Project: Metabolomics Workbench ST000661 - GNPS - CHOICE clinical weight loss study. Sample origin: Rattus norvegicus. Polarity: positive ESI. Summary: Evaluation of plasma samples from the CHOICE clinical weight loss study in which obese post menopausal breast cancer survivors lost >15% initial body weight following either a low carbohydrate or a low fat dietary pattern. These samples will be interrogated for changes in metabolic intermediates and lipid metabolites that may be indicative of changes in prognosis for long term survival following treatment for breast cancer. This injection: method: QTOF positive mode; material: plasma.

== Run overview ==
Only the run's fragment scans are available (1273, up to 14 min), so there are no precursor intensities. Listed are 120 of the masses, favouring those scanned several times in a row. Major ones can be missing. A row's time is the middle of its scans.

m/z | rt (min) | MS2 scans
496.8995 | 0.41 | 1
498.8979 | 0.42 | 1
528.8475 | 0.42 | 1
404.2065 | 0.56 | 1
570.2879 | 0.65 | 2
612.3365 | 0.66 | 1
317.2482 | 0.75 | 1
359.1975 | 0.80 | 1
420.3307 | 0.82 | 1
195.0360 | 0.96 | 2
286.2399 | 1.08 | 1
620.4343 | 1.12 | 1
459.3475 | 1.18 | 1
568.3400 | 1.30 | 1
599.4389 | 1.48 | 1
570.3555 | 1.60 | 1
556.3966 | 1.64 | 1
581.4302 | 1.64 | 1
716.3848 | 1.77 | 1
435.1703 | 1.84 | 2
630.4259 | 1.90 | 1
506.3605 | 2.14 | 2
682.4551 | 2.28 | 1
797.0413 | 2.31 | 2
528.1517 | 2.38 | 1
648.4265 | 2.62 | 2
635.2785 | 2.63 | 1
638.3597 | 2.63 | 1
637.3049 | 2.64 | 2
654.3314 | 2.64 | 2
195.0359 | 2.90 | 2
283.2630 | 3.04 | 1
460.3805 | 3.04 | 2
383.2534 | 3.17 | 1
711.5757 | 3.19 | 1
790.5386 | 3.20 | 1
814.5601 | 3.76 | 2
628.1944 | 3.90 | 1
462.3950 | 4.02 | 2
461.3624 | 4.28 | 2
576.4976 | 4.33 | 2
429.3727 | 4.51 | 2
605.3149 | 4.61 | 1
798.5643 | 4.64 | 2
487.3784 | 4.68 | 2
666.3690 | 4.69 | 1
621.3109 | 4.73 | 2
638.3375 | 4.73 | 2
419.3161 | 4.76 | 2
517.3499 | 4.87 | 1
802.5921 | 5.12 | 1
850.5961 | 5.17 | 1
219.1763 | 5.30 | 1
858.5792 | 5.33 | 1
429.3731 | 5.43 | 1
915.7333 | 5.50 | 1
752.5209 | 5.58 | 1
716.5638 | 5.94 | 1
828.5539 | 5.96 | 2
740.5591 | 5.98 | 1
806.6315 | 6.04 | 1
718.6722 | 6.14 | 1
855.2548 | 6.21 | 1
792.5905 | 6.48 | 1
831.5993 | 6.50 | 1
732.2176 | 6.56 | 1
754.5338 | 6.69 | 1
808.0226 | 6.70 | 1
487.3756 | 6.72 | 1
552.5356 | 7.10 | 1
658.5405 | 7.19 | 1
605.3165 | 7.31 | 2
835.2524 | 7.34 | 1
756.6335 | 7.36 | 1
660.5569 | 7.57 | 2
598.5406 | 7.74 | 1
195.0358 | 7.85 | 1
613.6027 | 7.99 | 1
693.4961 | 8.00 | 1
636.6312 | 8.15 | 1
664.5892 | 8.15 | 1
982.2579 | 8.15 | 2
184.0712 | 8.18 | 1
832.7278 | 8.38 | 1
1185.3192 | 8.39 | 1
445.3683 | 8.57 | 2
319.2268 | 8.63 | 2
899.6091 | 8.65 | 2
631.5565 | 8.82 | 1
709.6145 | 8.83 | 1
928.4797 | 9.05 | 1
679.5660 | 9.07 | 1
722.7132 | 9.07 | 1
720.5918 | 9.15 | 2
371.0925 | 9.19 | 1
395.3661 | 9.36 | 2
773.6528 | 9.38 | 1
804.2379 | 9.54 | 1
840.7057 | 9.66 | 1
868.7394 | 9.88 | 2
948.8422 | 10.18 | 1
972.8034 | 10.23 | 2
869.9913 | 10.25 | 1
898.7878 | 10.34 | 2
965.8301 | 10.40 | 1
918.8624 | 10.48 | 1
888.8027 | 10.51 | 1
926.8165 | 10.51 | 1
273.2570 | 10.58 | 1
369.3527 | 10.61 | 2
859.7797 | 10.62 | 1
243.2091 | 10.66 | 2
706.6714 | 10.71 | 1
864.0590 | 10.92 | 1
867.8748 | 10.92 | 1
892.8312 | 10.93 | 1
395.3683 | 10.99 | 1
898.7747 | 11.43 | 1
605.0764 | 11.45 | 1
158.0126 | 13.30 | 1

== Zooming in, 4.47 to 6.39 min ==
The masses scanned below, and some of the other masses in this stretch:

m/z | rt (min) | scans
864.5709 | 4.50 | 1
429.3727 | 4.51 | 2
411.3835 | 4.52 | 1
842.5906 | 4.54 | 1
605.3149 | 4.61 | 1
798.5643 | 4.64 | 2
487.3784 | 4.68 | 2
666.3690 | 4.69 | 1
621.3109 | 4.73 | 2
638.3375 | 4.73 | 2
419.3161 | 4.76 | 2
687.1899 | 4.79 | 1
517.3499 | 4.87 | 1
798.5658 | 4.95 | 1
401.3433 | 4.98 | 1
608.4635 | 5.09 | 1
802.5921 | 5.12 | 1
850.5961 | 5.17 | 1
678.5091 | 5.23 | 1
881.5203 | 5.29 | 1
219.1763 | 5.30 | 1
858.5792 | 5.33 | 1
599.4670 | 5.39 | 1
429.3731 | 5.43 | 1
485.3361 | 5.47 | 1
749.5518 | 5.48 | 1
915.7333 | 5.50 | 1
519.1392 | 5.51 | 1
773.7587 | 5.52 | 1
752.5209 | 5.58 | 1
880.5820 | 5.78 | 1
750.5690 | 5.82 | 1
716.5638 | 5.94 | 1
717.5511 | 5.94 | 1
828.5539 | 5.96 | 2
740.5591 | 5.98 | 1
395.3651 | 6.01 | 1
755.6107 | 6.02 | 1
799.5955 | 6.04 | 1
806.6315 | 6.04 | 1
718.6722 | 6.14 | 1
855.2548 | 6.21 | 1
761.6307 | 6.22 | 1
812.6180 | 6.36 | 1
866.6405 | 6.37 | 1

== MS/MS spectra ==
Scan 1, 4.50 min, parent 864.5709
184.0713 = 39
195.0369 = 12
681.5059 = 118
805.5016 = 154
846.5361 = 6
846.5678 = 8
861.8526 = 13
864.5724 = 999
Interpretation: Best ion formula, uncertain: C46H84NNaO10P+. Likely class: Glycerophospholipids.
Fragment ions: 864.5724: C46H84NNaO10P+ precursor; 805.5016: C43H75NaO10P+ loss of C3H9N

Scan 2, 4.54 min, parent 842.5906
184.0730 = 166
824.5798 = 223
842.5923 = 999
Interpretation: A weak lead: PC O-38:5;O3, C46H84NO10P, [M+H]+.
Fragment ions: 842.5923: C46H85NO10P+ precursor; 824.5798: C46H83NO9P+ loss of H2O; 184.0730: C5H15NO4P+

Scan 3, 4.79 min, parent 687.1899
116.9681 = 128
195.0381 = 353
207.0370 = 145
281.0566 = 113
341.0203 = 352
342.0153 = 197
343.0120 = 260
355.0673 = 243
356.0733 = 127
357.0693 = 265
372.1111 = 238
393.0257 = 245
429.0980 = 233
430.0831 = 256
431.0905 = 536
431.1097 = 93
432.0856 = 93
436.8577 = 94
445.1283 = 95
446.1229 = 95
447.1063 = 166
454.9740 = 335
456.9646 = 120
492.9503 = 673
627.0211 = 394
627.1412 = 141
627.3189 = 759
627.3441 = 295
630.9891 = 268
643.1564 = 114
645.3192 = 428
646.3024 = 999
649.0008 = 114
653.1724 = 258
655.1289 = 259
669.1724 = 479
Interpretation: Best ion formula, uncertain: C31H36NaO16+.

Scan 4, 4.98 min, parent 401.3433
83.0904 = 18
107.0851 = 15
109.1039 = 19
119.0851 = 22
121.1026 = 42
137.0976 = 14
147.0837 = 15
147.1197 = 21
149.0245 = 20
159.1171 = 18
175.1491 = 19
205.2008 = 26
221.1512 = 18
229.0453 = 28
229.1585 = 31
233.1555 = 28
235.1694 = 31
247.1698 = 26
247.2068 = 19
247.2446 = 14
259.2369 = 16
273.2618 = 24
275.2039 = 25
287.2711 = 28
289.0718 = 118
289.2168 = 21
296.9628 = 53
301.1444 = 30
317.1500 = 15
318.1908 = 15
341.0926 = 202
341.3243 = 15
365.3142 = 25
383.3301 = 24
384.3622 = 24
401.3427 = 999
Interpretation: Low-mass fragments fit 159.1171 C12H15+, 119.0851 C9H11+, 107.0851 C8H11+. No formula scored well. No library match.

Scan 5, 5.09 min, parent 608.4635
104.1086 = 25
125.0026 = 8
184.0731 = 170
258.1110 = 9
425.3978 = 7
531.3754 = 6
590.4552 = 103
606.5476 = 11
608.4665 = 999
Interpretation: Lipid: LPC 24:0 (C32H66NO7P, [M+H]+).
Fragment ions: 608.4665: C32H67NO7P+ precursor; 590.4552: C32H65NO6P+ loss of H2O; 425.3978: C27H53O3+; 258.1110: C8H21NO6P+; 184.0731: C5H15NO4P+

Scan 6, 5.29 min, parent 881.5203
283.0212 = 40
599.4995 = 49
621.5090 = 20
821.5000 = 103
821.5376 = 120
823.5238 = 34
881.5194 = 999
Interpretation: Best ion formula, uncertain: C45H79NaO13P+. This ion alone may not settle the call.
Fragment ions: 881.5194: C45H79NaO13P+ precursor; 599.4995: C37H68NaO4+

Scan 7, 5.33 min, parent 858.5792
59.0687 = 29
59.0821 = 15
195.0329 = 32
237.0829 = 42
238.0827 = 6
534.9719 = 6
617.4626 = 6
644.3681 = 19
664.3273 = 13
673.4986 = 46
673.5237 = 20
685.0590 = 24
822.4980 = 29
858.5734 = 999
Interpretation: Best ion formula, uncertain: C50H76N5O7+. This ion alone may not settle the call.

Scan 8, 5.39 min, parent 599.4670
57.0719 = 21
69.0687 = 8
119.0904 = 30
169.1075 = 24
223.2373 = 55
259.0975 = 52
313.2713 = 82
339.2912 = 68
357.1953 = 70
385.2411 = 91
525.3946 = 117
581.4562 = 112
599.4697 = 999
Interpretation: Best ion formula, uncertain: C38H63O5+.

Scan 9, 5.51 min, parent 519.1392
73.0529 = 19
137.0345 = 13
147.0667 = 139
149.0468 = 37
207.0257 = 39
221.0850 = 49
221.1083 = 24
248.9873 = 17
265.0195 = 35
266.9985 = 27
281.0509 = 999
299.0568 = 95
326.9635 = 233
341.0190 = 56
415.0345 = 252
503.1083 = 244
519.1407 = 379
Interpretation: Likely siloxane background ion.

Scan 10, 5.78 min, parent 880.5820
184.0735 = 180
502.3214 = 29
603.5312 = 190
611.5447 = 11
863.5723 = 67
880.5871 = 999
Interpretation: Fragments are those of a phosphatidylcholine. Mass fits PC 44:11, C52H82NO8P, as [M+H]+. Sum composition; the individual chains are not resolved.
Fragment ions: 880.5871: C52H83NO8P+ precursor; 184.0735: C5H15NO4P+

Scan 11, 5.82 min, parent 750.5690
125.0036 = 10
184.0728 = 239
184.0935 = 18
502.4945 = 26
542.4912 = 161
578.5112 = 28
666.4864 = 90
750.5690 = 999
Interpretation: Best ion formula, uncertain: C40H81NO9P+. This scan alone may not settle the call.
Fragment ions: 750.5690: C40H81NO9P+ precursor; 666.4864: C38H69NO6P+; 184.0728: C5H15NO4P+

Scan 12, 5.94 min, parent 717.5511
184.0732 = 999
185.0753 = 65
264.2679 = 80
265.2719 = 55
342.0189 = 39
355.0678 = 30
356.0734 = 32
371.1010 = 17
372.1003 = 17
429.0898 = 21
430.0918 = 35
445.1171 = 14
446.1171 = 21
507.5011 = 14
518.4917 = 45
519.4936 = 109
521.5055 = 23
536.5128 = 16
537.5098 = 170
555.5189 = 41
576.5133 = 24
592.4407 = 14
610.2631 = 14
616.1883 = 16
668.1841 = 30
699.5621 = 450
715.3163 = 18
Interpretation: Best ion formula, uncertain: C39H78N2O7P+.
Fragment ions: 519.4936: C38H63+; 518.4917: C34H64NO2+; 264.2679: C18H34N+; 184.0732: C5H15NO4P+

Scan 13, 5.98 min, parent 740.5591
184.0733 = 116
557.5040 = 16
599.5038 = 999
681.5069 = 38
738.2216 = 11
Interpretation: Composition C42H79NO7P+; not identified further.
Fragment ions: 599.5038: C39H67O4+; 184.0733: C5H15NO4P+

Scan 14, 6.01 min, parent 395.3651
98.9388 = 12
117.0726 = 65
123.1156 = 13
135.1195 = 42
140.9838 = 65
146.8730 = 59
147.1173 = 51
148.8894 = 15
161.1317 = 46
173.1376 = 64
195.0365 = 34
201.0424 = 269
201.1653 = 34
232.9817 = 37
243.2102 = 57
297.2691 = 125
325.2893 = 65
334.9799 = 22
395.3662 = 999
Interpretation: Best ion formula, uncertain: C27H48Na+.

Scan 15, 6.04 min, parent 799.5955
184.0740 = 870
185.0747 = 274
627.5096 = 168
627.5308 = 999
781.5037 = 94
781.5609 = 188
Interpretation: Best ion formula, uncertain: C44H84N2O8P+.

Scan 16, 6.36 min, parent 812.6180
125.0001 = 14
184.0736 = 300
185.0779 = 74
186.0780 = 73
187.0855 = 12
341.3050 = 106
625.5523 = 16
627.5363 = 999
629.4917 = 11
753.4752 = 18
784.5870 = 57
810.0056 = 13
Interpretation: A weak lead: PC 38:3, C46H86NO8P, [M+H]+.
Fragment ions: 784.5870: C44H83NO8P+ loss of C2H4; 627.5363: C41H71O4+; 341.3050: C21H41O3+; 184.0736: C5H15NO4P+

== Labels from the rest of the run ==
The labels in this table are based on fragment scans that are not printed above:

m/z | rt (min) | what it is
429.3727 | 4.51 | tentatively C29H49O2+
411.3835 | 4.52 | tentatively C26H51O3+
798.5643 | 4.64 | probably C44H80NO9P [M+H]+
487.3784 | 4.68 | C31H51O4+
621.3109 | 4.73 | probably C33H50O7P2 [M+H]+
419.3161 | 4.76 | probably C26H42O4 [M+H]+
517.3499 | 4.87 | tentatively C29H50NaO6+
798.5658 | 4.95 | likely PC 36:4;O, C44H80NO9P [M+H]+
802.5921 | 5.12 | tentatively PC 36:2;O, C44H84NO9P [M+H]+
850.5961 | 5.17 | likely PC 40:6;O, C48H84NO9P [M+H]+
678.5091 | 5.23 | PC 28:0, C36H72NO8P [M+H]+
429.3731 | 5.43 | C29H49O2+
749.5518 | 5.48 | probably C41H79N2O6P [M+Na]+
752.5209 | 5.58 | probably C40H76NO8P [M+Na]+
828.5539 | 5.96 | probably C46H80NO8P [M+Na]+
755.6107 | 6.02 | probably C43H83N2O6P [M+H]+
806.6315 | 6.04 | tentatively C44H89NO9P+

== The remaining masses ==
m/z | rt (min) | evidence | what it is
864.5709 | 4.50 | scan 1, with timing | probably [M+Na]+ of the molecule that gives 842.5906 (tentatively PC O-38:5;O3)
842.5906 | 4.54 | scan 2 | tentatively PC O-38:5;O3, C46H84NO10P [M+H]+
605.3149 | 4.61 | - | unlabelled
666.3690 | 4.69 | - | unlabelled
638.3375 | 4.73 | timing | probably [M+NH4]+ of the molecule that gives 621.3109 (C33H50O7P2)
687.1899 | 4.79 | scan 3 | tentatively C31H36NaO16+
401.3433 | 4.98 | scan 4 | unlabelled
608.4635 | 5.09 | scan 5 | LPC 24:0, C32H66NO7P [M+H]+
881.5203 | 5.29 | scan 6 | tentatively C45H79NaO13P+
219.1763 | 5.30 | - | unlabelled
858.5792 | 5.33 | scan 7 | tentatively C50H76N5O7+
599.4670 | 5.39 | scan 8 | tentatively C38H63O5+
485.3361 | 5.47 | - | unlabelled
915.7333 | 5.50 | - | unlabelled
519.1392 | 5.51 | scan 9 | probably a siloxane background ion
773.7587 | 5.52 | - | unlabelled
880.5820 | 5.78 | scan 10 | PC 44:11, C52H82NO8P [M+H]+
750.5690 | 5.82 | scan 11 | tentatively C40H81NO9P+
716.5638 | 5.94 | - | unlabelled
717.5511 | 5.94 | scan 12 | tentatively C39H78N2O7P+
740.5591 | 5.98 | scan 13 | C42H79NO7P+
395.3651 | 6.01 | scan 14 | tentatively C27H48Na+
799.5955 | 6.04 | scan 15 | tentatively C44H84N2O8P+
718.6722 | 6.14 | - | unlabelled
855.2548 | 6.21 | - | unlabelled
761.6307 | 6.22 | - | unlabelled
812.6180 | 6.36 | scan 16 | tentatively PC 38:3, C46H86NO8P [M+H]+
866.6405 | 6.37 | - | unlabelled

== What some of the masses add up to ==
- At 4.54 min, 2 masses probably come from one molecule, tentatively PC O-38:5;O3 (C46H84NO10P): 842.5906 [M+H]+ and 864.5709 [M+Na]+.
- At 4.73 min, 2 masses probably come from one molecule, C33H50O7P2: 621.3109 [M+H]+ and 638.3375 [M+NH4]+.